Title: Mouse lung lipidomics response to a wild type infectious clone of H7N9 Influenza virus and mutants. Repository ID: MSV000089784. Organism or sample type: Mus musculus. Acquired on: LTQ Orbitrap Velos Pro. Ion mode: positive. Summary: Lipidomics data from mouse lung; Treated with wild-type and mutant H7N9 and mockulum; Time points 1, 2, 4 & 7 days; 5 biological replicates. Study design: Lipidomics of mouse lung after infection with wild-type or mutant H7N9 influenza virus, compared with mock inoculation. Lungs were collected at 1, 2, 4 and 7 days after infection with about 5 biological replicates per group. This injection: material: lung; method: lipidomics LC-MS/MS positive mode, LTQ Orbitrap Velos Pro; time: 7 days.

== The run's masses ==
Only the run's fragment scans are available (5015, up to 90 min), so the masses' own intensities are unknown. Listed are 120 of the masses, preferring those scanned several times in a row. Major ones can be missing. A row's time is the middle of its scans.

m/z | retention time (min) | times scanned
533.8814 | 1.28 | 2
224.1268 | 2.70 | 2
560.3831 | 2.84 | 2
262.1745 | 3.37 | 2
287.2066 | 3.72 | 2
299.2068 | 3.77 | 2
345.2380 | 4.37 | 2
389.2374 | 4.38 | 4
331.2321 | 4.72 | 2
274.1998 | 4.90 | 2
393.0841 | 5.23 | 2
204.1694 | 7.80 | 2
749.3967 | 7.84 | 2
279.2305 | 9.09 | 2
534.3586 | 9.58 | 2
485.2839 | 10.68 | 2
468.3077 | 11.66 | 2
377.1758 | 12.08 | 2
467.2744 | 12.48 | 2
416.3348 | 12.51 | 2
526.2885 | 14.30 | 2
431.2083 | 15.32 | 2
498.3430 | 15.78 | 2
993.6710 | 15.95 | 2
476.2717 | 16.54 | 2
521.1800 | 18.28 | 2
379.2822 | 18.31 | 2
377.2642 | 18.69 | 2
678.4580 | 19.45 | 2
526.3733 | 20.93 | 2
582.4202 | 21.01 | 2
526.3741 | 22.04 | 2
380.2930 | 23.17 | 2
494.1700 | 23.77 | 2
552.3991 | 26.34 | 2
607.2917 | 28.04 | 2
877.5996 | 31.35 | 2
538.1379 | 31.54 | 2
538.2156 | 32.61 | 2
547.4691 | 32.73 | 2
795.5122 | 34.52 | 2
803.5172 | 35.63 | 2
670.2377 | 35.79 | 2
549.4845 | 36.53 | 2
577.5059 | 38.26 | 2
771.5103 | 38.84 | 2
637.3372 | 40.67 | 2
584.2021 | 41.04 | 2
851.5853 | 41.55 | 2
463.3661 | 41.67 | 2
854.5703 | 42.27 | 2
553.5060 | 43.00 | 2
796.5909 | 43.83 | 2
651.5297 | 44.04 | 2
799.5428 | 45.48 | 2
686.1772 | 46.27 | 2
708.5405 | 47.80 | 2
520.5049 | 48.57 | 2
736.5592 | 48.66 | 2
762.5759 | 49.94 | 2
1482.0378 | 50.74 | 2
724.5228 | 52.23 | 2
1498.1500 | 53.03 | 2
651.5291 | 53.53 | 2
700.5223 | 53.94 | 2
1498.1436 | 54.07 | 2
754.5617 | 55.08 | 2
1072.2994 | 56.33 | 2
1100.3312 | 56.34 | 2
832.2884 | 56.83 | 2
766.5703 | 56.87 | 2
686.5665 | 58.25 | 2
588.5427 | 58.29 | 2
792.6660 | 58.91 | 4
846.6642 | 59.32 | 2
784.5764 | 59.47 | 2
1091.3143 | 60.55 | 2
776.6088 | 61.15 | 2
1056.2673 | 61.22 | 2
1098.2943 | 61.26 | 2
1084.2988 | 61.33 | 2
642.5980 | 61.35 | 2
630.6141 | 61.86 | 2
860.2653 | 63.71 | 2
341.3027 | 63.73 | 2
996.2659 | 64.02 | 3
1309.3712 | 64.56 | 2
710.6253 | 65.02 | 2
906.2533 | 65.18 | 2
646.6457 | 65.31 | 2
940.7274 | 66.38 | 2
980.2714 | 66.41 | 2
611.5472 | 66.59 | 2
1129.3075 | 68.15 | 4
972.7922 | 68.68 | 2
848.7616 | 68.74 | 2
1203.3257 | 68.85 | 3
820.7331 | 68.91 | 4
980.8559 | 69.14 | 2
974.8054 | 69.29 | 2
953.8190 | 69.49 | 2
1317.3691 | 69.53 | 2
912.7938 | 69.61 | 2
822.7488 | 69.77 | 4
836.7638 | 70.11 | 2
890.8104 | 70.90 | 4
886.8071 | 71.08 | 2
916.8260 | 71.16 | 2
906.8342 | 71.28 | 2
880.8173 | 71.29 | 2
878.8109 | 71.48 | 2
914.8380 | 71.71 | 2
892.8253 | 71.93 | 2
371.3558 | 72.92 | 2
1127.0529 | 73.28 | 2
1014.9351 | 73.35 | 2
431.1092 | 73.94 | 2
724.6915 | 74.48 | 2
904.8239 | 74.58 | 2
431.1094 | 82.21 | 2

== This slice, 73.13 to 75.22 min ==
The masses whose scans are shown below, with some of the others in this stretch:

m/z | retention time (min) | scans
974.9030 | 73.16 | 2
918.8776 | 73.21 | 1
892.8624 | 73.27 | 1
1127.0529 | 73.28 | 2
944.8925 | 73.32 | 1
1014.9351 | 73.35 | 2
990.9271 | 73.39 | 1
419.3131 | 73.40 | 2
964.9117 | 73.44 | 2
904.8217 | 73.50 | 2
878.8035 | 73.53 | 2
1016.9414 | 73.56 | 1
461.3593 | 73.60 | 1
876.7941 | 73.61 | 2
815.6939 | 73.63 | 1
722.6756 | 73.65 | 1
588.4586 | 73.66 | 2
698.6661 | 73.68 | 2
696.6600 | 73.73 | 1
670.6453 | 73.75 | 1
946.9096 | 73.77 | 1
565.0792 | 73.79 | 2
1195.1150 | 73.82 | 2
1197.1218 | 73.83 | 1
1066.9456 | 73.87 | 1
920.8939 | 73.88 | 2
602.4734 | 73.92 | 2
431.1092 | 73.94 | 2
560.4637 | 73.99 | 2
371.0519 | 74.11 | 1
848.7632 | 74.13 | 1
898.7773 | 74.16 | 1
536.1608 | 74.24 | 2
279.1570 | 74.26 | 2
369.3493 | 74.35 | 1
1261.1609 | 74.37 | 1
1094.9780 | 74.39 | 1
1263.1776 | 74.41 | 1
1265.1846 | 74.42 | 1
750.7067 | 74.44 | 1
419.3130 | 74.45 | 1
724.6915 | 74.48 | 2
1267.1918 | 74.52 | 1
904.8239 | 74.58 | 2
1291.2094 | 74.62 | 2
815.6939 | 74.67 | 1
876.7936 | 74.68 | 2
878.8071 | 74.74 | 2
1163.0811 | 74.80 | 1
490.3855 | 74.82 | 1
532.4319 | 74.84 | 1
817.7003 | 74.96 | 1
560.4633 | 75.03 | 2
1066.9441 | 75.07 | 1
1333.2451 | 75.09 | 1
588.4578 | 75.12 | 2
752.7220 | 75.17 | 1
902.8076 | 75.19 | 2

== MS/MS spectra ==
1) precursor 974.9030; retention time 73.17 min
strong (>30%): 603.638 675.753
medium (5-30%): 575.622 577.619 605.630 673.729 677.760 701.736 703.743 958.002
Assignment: Ion formula probably C62H120NO6+.

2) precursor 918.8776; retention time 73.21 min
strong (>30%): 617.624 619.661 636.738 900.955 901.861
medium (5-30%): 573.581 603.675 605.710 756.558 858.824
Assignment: Ion formula probably C59H116NO5+.

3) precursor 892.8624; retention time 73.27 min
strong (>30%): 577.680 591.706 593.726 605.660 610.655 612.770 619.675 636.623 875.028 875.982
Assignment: Ion formula probably C57H114NO5+.

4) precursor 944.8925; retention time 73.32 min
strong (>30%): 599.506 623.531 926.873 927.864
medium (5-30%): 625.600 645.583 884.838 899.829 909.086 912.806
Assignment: Ion formula probably C61H118NO5+.

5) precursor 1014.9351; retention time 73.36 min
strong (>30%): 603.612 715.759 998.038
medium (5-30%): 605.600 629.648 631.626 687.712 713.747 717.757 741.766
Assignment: Ion formula probably C65H124NO6+.

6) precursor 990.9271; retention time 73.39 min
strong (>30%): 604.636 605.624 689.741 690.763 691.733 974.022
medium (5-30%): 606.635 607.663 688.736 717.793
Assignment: Ion formula probably C63H122NO6+. What was isolated is the M+2 isotope of that ion.

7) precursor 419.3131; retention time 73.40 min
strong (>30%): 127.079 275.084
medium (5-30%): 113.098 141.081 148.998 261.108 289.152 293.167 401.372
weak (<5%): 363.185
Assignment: Ion formula C26H43O4+; adduct and structure open. A better scan would help confirm this. Some main peaks are unassigned, so the spectrum may be mixed.

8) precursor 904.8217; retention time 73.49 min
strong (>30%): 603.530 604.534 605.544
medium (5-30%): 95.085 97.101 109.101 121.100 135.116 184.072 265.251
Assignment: Lipid: TG 54:2 (C57H106O6, [M+NH4]+).
Peaks: 95.085 C7H11+ | 97.101 C7H13+ | 109.101 C8H13+ | 121.100 C9H13+ | 135.116 C10H15+ | 265.251 C18H33O+ | 603.530 C39H71O4+

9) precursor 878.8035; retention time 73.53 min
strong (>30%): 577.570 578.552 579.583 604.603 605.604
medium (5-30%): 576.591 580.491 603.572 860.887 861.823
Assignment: Ion formula C55H106NO6+; adduct and structure open. What was isolated is the M+2 isotope of that ion.

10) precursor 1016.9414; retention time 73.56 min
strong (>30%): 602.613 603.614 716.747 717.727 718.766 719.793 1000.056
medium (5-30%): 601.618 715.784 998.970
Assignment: Ion formula probably C65H124NO6+. What was isolated is the M+2 isotope of that ion.

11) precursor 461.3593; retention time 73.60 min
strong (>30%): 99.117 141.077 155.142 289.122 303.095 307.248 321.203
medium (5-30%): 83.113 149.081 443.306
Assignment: Ion formula probably C29H49O4+. Some main peaks are unassigned, so the spectrum may be mixed.

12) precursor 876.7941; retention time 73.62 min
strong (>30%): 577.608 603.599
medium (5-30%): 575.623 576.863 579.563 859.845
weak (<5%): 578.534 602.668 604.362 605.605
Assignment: Ion formula C55H106NO6+; adduct and structure open. A better scan would help confirm this.

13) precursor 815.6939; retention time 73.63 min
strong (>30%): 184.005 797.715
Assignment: Ion formula C47H96N2O6P+; adduct and structure open. A better scan would help confirm this.

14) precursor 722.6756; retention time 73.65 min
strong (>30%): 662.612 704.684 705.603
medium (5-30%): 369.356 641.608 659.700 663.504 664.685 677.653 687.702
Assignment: Ion formula probably C49H88NO2+. Some main peaks are unassigned, so the spectrum may be mixed.

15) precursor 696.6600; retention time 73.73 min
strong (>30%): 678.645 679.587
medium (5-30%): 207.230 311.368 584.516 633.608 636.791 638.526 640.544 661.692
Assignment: Ion formula probably C47H86NO2+.

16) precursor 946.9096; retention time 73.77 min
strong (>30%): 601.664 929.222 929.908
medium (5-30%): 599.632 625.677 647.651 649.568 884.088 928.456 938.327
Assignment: Ion formula probably C61H120NO5+.
Peaks: 601.664 C43H85+

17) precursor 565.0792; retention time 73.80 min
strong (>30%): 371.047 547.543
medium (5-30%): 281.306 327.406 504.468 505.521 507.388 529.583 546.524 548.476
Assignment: Tentatively dTDP-D-glucose, Cc1cn(C2CC(O)C(COP(=O)(O)OP(=O)(O)OC3OC(CO)C(O)C(O)C3O)O2)c(=O)[nH]c1=O or a related isomer (C16H26N2O16P2, [M+H]+).
Peaks: 371.047 C10H16N2O11P+

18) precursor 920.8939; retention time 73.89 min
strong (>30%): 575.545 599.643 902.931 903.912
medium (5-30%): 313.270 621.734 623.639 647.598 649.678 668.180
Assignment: Ion formula probably C59H118NO5+.

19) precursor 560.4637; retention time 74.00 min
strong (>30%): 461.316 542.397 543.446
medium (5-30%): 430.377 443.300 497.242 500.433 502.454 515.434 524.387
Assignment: Ion formula probably C35H62NO4+.

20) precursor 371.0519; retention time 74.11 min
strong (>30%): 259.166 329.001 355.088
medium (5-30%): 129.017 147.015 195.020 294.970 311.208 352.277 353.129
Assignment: Reads as metal adduct ion. A better scan would help confirm this.

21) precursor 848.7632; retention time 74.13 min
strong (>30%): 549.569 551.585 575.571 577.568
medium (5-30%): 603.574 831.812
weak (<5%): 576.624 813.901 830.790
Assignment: C53H102NO6+; most likely C53H98O6 as [M+NH4]+. No structure assigned.

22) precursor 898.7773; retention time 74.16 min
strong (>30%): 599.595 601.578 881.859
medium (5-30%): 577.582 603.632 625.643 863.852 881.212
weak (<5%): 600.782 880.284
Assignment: Ion formula C55H105NNaO6+; adduct and structure open. This ion alone may not settle the call.

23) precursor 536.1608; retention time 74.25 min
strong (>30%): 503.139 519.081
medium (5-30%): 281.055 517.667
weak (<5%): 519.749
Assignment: Reads as siloxane background ion. A better scan would help confirm this.

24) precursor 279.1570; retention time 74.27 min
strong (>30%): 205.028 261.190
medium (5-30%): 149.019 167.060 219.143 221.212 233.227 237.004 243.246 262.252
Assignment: Ion formula C16H23O4+; adduct and structure open. A better scan would help confirm this. Some main peaks are unassigned, so the spectrum may be mixed.

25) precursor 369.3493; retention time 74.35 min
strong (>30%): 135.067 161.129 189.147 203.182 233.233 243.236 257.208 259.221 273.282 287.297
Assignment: Ion formula C27H45+; adduct and structure open. A better scan would help confirm this. Some main peaks are unassigned, so the spectrum may be mixed.

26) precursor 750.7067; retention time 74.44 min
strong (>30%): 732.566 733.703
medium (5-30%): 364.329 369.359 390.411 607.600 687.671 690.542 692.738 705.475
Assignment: Ion formula probably C51H92NO2+.

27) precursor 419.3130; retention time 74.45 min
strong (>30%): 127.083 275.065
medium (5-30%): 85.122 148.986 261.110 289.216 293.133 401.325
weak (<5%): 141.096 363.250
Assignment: Ion formula C26H43O4+; adduct and structure open. A better scan would help confirm this. Some main peaks are unassigned, so the spectrum may be mixed.

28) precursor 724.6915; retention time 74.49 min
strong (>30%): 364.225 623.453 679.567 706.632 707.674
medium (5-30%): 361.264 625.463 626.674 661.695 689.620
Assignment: Ion formula probably C49H90NO2+. Some main peaks are unassigned, so the spectrum may be mixed.

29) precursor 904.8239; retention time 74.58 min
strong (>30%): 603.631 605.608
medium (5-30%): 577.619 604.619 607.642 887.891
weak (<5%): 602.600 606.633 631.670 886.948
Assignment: Ion formula probably C57H110NO6+. A better scan would help confirm this.

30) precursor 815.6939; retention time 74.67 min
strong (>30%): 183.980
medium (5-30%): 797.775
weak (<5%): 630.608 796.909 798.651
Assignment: Ion formula probably C47H96N2O6P+. A better scan would help confirm this.

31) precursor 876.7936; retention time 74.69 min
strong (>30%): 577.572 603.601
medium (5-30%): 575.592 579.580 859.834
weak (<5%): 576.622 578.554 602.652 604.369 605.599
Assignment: Ion formula C55H106NO6+; adduct and structure open. A better scan would help confirm this.

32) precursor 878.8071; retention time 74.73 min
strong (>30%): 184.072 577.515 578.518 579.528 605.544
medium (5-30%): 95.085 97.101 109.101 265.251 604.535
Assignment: Level 3: TG 52:1 | C55H104O6 | [M+NH4]+. Sum composition; the individual chains are not resolved.
Peaks: 95.085 C7H11+ | 97.101 C7H13+ | 109.101 C8H13+ | 265.251 C18H33O+ | 577.515 C37H69O4+

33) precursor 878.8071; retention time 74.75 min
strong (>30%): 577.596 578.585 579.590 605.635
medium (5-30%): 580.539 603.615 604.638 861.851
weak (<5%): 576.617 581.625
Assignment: Ion formula C55H108NO6+; adduct and structure open. A better scan would help confirm this.

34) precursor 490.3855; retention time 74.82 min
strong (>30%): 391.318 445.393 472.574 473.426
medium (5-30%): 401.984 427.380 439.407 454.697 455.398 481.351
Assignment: Ion formula probably C30H52NO4+. Some main peaks are unassigned, so the spectrum may be mixed.

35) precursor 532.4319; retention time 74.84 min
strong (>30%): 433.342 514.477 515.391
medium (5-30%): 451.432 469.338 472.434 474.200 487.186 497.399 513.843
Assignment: Ion formula probably C33H58NO4+. A better scan would help confirm this. Some main peaks are unassigned, so the spectrum may be mixed.

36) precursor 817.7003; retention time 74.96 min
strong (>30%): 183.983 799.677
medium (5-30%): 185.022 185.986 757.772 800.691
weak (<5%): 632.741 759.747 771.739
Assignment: Ion formula probably C47H96N2O6P+. What was isolated is the M+2 isotope of that ion.

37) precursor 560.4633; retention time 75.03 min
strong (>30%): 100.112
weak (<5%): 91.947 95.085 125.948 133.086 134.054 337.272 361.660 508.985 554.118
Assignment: Ion formula C35H62NO4+; adduct and structure open.
Peaks: 100.112 C6H14N+

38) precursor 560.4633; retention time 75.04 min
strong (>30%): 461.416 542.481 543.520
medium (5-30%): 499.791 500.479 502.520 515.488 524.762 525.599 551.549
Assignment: Ion formula C35H62NO4+; adduct and structure open. A better scan would help confirm this.

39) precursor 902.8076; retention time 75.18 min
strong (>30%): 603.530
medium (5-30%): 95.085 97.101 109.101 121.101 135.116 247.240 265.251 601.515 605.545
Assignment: [M+NH4]+ of TG 54:3, C57H104O6 (rule-based lipid annotation).
Peaks: 95.085 C7H11+ | 97.101 C7H13+ | 109.101 C8H13+ | 121.101 C9H13+ | 135.116 C10H15+ | 247.240 C18H31+ | 265.251 C18H33O+ | 601.515 C39H69O4+ | 603.530 C39H71O4+ | 605.545 C39H73O4+

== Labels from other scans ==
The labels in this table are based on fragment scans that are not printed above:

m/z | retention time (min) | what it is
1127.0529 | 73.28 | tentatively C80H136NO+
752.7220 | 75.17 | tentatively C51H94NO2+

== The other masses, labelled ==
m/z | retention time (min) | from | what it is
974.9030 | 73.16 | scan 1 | tentatively C62H120NO6+
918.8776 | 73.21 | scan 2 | tentatively C59H116NO5+
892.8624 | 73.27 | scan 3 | tentatively C57H114NO5+
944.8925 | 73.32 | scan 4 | tentatively C61H118NO5+
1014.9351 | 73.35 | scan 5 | tentatively C65H124NO6+
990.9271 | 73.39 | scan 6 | perhaps an isotope peak of C63H122NO6+
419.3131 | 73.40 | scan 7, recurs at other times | probably C26H43O4+ (the spectrum may be mixed) (perhaps background, or a peak's tail)
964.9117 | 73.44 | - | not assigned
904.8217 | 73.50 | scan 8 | TG 54:2, C57H106O6 [M+NH4]+
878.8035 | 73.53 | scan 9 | perhaps an isotope peak of C55H106NO6+
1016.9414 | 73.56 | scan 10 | perhaps an isotope peak of C65H124NO6+
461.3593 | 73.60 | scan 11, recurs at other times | tentatively C29H49O4+ (the spectrum may be mixed) (perhaps background, or a peak's tail)
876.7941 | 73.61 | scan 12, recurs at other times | probably C55H106NO6+ (perhaps background, or a peak's tail)
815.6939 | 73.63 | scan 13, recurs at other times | probably C47H96N2O6P+ (perhaps background, or a peak's tail)
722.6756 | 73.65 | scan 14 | tentatively C49H88NO2+ (the spectrum may be mixed)
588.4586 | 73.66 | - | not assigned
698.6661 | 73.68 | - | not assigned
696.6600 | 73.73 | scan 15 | tentatively C47H86NO2+
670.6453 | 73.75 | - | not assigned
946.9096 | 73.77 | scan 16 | tentatively C61H120NO5+
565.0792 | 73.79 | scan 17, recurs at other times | tentatively dTDP-D-glucose or an isomer, C16H26N2O16P2 [M+H]+ (perhaps background, or a peak's tail)
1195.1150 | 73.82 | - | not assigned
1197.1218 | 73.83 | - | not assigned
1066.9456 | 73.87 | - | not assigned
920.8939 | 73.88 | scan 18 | tentatively C59H118NO5+
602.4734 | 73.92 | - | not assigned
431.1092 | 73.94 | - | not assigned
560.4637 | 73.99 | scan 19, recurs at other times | tentatively C35H62NO4+ (perhaps background, or a peak's tail)
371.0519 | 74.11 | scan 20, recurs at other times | probably a metal adduct ion (perhaps background, or a peak's tail)
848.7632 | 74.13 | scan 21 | probably C53H98O6 [M+NH4]+
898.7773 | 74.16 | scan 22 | probably C55H105NNaO6+
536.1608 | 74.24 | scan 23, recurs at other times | probably a siloxane background ion (perhaps background, or a peak's tail)
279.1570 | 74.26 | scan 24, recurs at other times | probably C16H23O4+ (the spectrum may be mixed) (perhaps background, or a peak's tail)
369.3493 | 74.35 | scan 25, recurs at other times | probably C27H45+ (the spectrum may be mixed) (perhaps background, or a peak's tail)
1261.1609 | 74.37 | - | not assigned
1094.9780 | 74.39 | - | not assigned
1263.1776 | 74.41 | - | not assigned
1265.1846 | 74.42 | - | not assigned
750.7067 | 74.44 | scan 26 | tentatively C51H92NO2+
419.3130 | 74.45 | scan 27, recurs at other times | probably C26H43O4+ (the spectrum may be mixed) (perhaps background, or a peak's tail)
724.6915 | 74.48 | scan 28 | tentatively C49H90NO2+ (the spectrum may be mixed)
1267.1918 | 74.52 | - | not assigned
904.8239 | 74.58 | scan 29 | tentatively C57H110NO6+
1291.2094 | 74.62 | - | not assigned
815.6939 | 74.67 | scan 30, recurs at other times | tentatively C47H96N2O6P+ (perhaps background, or a peak's tail)
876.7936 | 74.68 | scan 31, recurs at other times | probably C55H106NO6+ (perhaps background, or a peak's tail)
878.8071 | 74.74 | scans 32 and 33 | TG 52:1, C55H104O6 [M+NH4]+
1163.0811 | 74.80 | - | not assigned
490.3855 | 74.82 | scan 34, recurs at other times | tentatively C30H52NO4+ (the spectrum may be mixed) (perhaps background, or a peak's tail)
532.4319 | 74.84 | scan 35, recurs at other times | tentatively C33H58NO4+ (the spectrum may be mixed) (perhaps background, or a peak's tail)
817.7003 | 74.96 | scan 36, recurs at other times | perhaps an isotope peak of C47H96N2O6P+ (perhaps background, or a peak's tail)
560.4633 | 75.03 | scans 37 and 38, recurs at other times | C35H62NO4+ (perhaps background, or a peak's tail)
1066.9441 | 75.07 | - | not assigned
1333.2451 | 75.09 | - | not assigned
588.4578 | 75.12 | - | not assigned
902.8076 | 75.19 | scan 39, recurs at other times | TG 54:3, C57H104O6 [M+NH4]+ (perhaps background, or a peak's tail)